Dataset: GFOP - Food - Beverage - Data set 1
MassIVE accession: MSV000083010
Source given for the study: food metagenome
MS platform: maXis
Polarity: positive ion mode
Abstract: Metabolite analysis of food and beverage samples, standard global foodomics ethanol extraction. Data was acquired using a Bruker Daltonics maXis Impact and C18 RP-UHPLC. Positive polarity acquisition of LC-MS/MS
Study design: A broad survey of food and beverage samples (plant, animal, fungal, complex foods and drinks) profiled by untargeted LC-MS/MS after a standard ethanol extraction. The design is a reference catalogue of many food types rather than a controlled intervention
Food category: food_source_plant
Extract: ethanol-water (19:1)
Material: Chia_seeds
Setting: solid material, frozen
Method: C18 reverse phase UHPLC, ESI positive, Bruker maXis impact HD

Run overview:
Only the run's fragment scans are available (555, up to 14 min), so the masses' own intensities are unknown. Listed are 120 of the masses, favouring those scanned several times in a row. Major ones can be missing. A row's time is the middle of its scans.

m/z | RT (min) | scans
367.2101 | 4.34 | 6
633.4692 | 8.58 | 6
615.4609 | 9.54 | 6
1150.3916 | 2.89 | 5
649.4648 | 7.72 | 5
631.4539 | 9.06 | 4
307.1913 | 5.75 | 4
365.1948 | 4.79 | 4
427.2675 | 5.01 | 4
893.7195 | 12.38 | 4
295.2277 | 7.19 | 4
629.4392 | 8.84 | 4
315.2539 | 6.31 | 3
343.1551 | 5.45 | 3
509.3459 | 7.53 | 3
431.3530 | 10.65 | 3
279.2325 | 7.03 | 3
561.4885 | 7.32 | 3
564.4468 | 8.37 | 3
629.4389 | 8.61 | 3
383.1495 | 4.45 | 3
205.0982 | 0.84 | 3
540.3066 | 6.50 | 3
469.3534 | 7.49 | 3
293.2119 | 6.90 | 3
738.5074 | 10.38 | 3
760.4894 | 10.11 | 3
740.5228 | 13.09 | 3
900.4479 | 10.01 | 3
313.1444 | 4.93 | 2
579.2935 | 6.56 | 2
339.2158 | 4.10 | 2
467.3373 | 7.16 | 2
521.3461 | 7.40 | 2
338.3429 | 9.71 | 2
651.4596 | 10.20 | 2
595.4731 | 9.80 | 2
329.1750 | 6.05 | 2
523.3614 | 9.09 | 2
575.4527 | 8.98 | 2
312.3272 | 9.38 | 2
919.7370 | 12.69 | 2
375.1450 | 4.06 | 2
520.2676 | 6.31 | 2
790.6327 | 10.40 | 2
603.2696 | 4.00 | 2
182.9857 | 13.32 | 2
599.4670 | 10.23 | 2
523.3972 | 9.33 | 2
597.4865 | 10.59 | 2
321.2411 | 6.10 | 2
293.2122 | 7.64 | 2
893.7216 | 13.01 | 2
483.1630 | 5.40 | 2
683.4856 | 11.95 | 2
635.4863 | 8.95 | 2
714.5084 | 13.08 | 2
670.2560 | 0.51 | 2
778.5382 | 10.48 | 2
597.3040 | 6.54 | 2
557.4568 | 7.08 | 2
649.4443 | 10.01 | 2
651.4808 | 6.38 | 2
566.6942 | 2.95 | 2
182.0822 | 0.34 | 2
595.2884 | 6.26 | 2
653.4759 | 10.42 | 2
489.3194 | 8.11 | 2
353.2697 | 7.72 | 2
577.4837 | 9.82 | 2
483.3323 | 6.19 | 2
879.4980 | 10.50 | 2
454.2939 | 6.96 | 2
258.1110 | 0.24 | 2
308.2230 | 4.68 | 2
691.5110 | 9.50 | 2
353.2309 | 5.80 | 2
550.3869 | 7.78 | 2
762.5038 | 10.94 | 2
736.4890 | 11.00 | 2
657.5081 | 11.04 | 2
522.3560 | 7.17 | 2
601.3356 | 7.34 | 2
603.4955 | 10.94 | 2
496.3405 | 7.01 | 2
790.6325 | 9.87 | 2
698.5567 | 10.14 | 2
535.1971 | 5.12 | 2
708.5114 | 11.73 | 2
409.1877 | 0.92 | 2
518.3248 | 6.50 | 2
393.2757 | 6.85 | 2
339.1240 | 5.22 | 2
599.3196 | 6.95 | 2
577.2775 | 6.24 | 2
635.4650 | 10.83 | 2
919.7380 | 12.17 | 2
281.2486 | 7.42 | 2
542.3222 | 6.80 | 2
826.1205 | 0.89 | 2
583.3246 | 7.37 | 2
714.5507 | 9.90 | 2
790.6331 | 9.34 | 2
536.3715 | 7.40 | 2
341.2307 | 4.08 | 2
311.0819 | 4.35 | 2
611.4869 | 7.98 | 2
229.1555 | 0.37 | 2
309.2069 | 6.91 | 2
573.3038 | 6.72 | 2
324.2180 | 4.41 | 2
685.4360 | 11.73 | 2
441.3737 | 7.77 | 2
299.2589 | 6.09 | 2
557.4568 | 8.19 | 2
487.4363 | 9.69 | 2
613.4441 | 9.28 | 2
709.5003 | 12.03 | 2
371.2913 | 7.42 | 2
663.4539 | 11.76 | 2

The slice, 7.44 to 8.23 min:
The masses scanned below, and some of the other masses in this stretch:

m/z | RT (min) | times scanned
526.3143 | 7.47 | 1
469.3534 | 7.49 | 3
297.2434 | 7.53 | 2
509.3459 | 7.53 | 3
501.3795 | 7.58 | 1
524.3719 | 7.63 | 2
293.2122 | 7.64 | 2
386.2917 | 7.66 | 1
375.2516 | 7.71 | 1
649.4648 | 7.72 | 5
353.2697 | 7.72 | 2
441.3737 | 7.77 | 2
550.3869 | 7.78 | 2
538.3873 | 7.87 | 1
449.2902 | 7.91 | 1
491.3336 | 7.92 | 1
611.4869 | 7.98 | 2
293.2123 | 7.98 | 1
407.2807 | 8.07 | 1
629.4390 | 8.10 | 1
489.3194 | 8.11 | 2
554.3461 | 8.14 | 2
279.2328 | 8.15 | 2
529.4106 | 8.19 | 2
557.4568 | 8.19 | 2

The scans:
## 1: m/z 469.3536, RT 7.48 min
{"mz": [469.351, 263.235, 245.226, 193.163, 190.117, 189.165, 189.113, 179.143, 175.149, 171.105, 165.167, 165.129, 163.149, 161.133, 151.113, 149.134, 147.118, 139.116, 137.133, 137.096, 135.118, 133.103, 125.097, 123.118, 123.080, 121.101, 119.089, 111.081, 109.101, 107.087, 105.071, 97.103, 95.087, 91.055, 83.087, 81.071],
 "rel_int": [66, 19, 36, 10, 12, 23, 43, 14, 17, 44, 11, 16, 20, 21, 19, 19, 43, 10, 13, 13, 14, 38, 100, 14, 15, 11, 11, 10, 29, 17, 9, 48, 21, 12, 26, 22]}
By mass alone: 165.129 C11H17O+, 163.149 C12H19+, 161.133 C12H17+, 149.134 C11H17+, 147.118 C11H15+, 137.133 C10H17+, 135.118 C10H15+, 133.103 C10H13+, 123.118 C9H15+, 121.101 C9H13+, 109.101 C8H13+, 107.087 C8H11+, 105.071 C8H9+, 97.103 C7H13+, 95.087 C7H11+, 91.055 C7H7+, 83.087 C6H11+, 81.071 C6H9+. Formula: undetermined. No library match.

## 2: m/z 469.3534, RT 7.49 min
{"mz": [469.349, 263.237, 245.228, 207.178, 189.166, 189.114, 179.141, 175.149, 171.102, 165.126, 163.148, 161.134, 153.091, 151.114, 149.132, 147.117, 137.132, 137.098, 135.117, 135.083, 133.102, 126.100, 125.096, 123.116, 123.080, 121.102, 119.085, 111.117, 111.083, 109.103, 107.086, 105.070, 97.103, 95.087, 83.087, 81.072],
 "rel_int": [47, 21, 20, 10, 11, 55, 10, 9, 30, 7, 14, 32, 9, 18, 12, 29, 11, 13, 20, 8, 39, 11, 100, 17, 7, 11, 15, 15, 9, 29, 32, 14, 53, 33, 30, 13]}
Formula candidates: C27H49O6+ 0.75. Top candidate: [M+H]+ of C27H48O6. Under C27H49O6+: fragments: 245.228 C18H29+, 189.166 C14H21+, 189.114 C9H17O4+, 175.149 C13H19+, 171.102 C9H15O3+, 163.148 C12H19+, 161.134 C12H17+, 153.091 C9H13O2+, 151.114 C10H15O+, 147.117 C11H15+, 135.117 C10H15+, 133.102 C10H13+, 125.096 C8H13O+, 123.080 C8H11O+, 121.102 C9H13+, 119.085 C9H11+, 109.103 C8H13+, 107.086 C8H11+, 105.070 C8H9+, 97.103 C7H13+, 95.087 C7H11+, 83.087 C6H11+. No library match. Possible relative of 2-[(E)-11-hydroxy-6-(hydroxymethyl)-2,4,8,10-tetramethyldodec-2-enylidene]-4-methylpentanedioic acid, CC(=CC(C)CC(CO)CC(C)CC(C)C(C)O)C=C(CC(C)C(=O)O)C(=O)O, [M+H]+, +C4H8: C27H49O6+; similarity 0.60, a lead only.

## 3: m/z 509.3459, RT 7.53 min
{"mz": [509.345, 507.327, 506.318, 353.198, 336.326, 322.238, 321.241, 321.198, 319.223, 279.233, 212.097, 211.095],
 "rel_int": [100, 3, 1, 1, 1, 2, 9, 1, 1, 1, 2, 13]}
C27H50NaO7+; most likely C27H50O7 as [M+Na]+. No structure assigned.
Peaks:
- 211.095 C9H16NaO4+
- 321.241 C18H34NaO3+
- 509.345 precursor

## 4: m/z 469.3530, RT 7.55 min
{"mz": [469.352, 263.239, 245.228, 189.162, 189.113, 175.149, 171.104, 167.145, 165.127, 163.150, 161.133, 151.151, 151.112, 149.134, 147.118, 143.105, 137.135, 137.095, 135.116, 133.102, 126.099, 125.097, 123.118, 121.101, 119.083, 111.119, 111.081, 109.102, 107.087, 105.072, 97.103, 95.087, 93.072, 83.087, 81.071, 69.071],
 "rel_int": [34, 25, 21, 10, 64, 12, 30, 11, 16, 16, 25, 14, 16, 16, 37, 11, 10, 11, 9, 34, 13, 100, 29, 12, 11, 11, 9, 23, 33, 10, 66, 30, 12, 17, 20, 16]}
Formula candidates: C27H49O6+ 0.77. Top candidate: [M+H]+ of C27H48O6. Under C27H49O6+: assigned ions: 263.239 C18H31O+, 245.228 C18H29+, 189.113 C9H17O4+, 175.149 C13H19+, 171.104 C9H15O3+, 163.150 C12H19+, 161.133 C12H17+, 151.112 C10H15O+, 149.134 C11H17+, 147.118 C11H15+, 133.102 C10H13+, 125.097 C8H13O+, 123.118 C9H15+, 111.081 C7H11O+, 109.102 C8H13+, 107.087 C8H11+, 97.103 C7H13+, 95.087 C7H11+, 81.071 C6H9+, 69.071 C5H9+. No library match.

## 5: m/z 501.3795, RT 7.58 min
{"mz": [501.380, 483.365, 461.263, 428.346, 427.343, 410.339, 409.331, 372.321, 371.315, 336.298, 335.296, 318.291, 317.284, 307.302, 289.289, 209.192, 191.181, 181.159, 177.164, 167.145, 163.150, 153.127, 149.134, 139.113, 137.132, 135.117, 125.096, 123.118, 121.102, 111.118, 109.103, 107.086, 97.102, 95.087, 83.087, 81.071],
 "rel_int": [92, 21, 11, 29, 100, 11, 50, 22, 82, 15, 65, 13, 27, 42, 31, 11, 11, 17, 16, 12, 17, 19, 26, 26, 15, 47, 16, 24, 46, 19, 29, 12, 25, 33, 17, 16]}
By mass alone: 163.150 C12H19+, 149.134 C11H17+, 135.117 C10H15+, 123.118 C9H15+, 121.102 C9H13+, 111.118 C8H15+, 109.103 C8H13+, 107.086 C8H11+, 97.102 C7H13+, 95.087 C7H11+, 83.087 C6H11+, 81.071 C6H9+. Formula: undetermined. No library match.

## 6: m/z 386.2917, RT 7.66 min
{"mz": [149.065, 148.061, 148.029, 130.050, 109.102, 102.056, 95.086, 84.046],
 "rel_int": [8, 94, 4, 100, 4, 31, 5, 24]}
C21H39NO5, [M+H]+, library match (level 2). SMILES CCCCCCCCCCCCCCCC(=O)NC(CCC(=O)O)C(=O)O Branching and double-bond position are not determined by this spectrum.
Peaks:
- 95.086 C7H11+
- 102.056 C4H8NO2+
- 109.102 C8H13+
- 130.050 C5H8NO3+
- 148.061 C5H10NO4+

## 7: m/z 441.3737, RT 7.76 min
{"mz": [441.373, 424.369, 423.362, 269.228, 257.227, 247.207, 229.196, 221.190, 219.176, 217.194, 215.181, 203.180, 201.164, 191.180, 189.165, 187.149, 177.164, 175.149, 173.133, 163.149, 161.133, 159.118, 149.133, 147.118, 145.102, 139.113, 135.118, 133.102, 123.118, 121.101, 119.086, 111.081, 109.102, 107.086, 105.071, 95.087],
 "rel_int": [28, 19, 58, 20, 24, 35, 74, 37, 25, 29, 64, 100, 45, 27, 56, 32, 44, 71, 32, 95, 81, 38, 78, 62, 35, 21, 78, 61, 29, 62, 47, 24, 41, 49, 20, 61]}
Putatively Soyaspongenol C (C30H48O2, [M+H]+): CC1(C)C=CC2(C)CCC3(C)C(=CCC4C5(C)CCC(O)C(C)(CO)C5CCC43C)C2C1.
Peaks:
- 95.087 C7H11+
- 105.071 C8H9+
- 107.086 C8H11+
- 109.102 C8H13+
- 111.081 C7H11O+
- 119.086 C9H11+
- 121.101 C9H13+
- 123.118 C9H15+
- 133.102 C10H13+
- 135.118 C10H15+
- 145.102 C11H13+
- 147.118 C11H15+
- 149.133 C11H17+
- 159.118 C12H15+
- 161.133 C12H17+
- 163.149 C12H19+
- 173.133 C13H17+
- 175.149 C13H19+
- 177.164 C13H21+
- 187.149 C14H19+
- 189.165 C14H21+
- 191.180 C14H23+
- 203.180 C15H23+
- 215.181 C16H23+
- 219.176 C15H23O+
- 221.190 C15H25O+
- 229.196 C17H25+
- 247.207 C17H27O+
- 257.227 C19H29+
- 269.228 C20H29+
- 441.373 precursor

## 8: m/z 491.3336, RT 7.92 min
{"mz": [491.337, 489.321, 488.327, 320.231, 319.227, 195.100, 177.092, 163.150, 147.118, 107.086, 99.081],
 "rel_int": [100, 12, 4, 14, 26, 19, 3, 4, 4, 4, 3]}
By mass alone: 163.150 C12H19+, 147.118 C11H15+, 107.086 C8H11+. Formula candidates: C24H47N2O8+ 0.19. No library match.

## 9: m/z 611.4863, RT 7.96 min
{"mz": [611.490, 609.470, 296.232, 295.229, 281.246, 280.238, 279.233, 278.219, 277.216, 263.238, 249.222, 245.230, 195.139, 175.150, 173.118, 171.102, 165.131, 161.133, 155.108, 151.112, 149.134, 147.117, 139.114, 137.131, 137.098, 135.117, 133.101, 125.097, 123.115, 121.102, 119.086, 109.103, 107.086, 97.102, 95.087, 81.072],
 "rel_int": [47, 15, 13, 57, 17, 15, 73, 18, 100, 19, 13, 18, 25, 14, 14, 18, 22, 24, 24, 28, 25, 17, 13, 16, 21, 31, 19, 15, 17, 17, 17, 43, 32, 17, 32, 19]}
By mass alone: 155.108 C9H15O2+, 149.134 C11H17+, 137.098 C9H13O+, 135.117 C10H15+, 133.101 C10H13+, 121.102 C9H13+, 119.086 C9H11+, 109.103 C8H13+, 107.086 C8H11+, 97.102 C7H13+, 95.087 C7H11+. Formula candidates: C36H67O7+ 0.15. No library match.

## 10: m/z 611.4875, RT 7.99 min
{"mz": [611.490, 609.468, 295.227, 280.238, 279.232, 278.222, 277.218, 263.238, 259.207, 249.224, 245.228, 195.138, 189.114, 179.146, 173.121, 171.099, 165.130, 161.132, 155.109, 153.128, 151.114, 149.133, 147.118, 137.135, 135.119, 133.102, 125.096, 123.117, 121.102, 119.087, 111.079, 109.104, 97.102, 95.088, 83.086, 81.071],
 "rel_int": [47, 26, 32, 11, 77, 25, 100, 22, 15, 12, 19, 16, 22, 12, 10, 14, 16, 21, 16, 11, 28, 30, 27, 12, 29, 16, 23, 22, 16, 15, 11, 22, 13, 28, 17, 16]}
By mass alone: 165.130 C11H17O+, 149.133 C11H17+, 147.118 C11H15+, 135.119 C10H15+, 133.102 C10H13+, 123.117 C9H15+, 121.102 C9H13+, 119.087 C9H11+, 97.102 C7H13+, 83.086 C6H11+, 81.071 C6H9+. Formula candidates: C34H68NaO7+ 0.14. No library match.

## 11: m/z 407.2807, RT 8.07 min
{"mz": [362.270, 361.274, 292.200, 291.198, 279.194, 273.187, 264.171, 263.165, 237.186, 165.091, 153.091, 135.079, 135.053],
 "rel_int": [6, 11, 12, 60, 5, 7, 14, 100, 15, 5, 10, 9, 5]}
Tentative composition C24H39O5+.
Peaks:
- 153.091 C9H13O2+
- 165.091 C10H13O2+
- 237.186 C15H25O2+
- 263.165 C16H23O3+
- 273.187 C18H25O2+
- 291.198 C18H27O3+
- 361.274 C23H37O3+

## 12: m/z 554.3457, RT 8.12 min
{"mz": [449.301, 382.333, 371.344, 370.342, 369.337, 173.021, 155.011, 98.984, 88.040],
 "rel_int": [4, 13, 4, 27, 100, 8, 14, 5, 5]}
Likely the lipid LPS 20:0 (C26H52NO9P, [M+H]+).
Peaks:
- 88.040 C3H6NO2+
- 98.984 H4O4P+
- 155.011 C3H8O5P+
- 173.021 C3H10O6P+
- 369.337 C23H45O3+
- 382.333 C23H44NO3+

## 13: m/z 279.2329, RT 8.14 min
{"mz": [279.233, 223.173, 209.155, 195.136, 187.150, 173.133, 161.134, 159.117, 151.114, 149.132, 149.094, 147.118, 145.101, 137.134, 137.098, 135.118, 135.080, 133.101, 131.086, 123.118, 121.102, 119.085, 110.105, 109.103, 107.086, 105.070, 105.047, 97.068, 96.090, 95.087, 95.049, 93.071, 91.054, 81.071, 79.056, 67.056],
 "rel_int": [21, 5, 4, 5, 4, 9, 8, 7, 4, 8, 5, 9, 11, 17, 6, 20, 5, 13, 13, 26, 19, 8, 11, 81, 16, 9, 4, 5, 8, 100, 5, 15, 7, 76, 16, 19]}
Lipid FA 18:3 (C18H30O2, [M+H]+), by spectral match.
Peaks:
- 67.056 C5H7+
- 79.056 C6H7+
- 81.071 C6H9+
- 91.054 C7H7+
- 93.071 C7H9+
- 95.087 C7H11+
- 105.070 C8H9+
- 107.086 C8H11+
- 109.103 C8H13+
- 121.102 C9H13+
- 123.118 C9H15+
- 131.086 C10H11+
- 133.101 C10H13+
- 135.118 C10H15+
- 137.098 C9H13O+
- 137.134 C10H17+
- 147.118 C11H15+
- 161.134 C12H17+
- 209.155 C13H21O2+
- 279.233 precursor

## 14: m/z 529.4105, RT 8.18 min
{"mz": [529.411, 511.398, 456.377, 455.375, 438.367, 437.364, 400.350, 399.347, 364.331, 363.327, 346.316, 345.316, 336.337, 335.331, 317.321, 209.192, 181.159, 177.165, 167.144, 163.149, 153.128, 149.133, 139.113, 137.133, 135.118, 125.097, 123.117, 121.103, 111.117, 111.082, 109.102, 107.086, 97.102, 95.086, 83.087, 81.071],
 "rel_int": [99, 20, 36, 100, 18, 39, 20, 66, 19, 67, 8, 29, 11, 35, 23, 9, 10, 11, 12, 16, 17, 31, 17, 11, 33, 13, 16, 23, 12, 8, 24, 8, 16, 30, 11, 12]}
Tentative composition C30H57O7+.
Peaks:
- 81.071 C6H9+
- 83.087 C6H11+
- 95.086 C7H11+
- 97.102 C7H13+
- 107.086 C8H11+
- 109.102 C8H13+
- 111.082 C7H11O+
- 111.117 C8H15+
- 121.103 C9H13+
- 123.117 C9H15+
- 125.097 C8H13O+
- 135.118 C10H15+
- 137.133 C10H17+
- 139.113 C9H15O+
- 149.133 C11H17+
- 153.128 C10H17O+
- 163.149 C12H19+
- 167.144 C11H19O+
- 177.165 C13H21+
- 181.159 C12H21O+
- 209.192 C14H25O+
- 317.321 C23H41+
- 363.327 C24H43O2+
- 399.347 C24H47O4+
- 437.364 C27H49O4+
- 455.375 C27H51O5+
- 529.411 precursor

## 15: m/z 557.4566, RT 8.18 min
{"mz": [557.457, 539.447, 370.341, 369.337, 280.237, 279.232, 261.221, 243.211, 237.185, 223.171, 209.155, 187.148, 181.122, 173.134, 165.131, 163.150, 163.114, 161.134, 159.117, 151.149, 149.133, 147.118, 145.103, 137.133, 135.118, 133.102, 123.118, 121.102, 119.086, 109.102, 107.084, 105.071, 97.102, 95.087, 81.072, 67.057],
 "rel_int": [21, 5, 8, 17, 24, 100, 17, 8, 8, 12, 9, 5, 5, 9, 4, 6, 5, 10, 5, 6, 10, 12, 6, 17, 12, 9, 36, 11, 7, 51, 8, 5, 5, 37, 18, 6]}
Comes out with scan 13, and the two masses fit one molecule, C18H30O2, as [M+H]+ there and [2M+H]+ here. That would make the ion C36H61O4+.
Peaks:
- 95.087 C7H11+
- 97.102 C7H13+
- 105.071 C8H9+
- 109.102 C8H13+
- 119.086 C9H11+
- 121.102 C9H13+
- 123.118 C9H15+
- 133.102 C10H13+
- 135.118 C10H15+
- 137.133 C10H17+
- 145.103 C11H13+
- 147.118 C11H15+
- 149.133 C11H17+
- 151.149 C11H19+
- 161.134 C12H17+
- 163.150 C12H19+
- 173.134 C13H17+
- 209.155 C13H21O2+
- 223.171 C14H23O2+
- 237.185 C15H25O2+
- 243.211 C18H27+
- 261.221 C18H29O+
- 279.232 C18H31O2+
- 369.337 C23H45O3+
- 539.447 C36H59O3+
- 557.457 precursor

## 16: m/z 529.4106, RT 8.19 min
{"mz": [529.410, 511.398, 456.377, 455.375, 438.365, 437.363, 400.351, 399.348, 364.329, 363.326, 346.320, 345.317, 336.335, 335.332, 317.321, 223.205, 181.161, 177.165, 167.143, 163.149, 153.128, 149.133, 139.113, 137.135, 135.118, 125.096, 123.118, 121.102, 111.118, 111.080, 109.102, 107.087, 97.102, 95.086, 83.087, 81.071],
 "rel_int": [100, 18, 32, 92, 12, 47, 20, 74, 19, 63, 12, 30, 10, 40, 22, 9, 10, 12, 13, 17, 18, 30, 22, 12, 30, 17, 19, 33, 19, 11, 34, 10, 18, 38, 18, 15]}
Tentative composition C30H57O7+.
Peaks:
- 81.071 C6H9+
- 83.087 C6H11+
- 95.086 C7H11+
- 97.102 C7H13+
- 107.087 C8H11+
- 109.102 C8H13+
- 111.118 C8H15+
- 121.102 C9H13+
- 123.118 C9H15+
- 125.096 C8H13O+
- 135.118 C10H15+
- 139.113 C9H15O+
- 149.133 C11H17+
- 153.128 C10H17O+
- 163.149 C12H19+
- 177.165 C13H21+
- 181.161 C12H21O+
- 317.321 C23H41+
- 335.332 C23H43O+
- 399.348 C24H47O4+
- 437.363 C27H49O4+
- 455.375 C27H51O5+
- 529.410 precursor

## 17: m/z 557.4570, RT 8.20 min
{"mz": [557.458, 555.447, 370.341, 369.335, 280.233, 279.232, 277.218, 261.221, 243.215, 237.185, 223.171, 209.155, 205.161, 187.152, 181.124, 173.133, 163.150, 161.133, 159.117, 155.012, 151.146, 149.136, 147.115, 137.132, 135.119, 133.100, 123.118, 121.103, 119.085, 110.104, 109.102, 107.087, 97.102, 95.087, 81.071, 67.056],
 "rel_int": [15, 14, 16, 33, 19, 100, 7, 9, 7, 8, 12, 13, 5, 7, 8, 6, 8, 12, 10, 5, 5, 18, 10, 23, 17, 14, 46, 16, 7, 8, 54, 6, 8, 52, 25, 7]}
Elutes with scan 13, and together they fit one molecule, C18H30O2, as [M+H]+ there and [2M+H]+ here. The ion is then C36H61O4+.
Peaks:
- 81.071 C6H9+
- 95.087 C7H11+
- 97.102 C7H13+
- 107.087 C8H11+
- 109.102 C8H13+
- 121.103 C9H13+
- 123.118 C9H15+
- 135.119 C10H15+
- 137.132 C10H17+
- 159.117 C12H15+
- 161.133 C12H17+
- 163.150 C12H19+
- 173.133 C13H17+
- 181.124 C11H17O2+
- 205.161 C14H21O+
- 209.155 C13H21O2+
- 223.171 C14H23O2+
- 237.185 C15H25O2+
- 277.218 C18H29O2+
- 279.232 C18H31O2+
- 557.458 precursor

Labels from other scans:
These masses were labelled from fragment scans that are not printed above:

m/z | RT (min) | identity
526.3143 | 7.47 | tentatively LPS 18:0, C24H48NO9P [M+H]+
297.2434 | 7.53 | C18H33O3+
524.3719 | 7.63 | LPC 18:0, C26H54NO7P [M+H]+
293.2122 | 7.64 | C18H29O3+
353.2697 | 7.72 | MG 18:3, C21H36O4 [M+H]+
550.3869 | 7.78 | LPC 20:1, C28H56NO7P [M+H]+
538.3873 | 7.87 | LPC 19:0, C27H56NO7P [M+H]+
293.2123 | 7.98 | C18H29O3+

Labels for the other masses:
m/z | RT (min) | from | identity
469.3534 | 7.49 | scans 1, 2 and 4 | no label
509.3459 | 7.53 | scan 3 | probably C27H50O7 [M+Na]+
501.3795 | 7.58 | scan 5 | no label
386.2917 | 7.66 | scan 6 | putatively CCCCCCCCCCCCCCCC(=O)NC(CCC(=O)O)C(=O)O or an isomer, C21H39NO5 [M+H]+
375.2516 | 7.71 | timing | probably [M+Na]+ of the molecule that gives 353.2697 (MG 18:3)
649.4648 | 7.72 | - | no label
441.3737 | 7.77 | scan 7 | putatively Soyaspongenol C, C30H48O2 [M+H]+
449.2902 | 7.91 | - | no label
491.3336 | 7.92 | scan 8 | no label
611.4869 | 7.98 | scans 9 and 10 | no label
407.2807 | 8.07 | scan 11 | tentatively C24H39O5+
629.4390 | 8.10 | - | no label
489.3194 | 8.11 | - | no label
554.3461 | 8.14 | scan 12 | likely LPS 20:0, C26H52NO9P [M+H]+
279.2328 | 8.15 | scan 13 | putatively FA 18:3, C18H30O2 [M+H]+
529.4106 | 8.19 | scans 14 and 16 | tentatively C30H57O7+
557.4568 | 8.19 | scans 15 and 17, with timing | probably [2M+H]+ of the molecule that gives 279.2328 (putatively FA 18:3)

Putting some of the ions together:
- At 7.72 min, 2 masses probably come from one molecule, MG 18:3 (C21H36O4): 353.2697 [M+H]+ and 375.2516 [M+Na]+.
- At 8.15 min, 2 masses probably come from one molecule, putatively FA 18:3 (C18H30O2): 279.2328 [M+H]+ and 557.4568 [2M+H]+.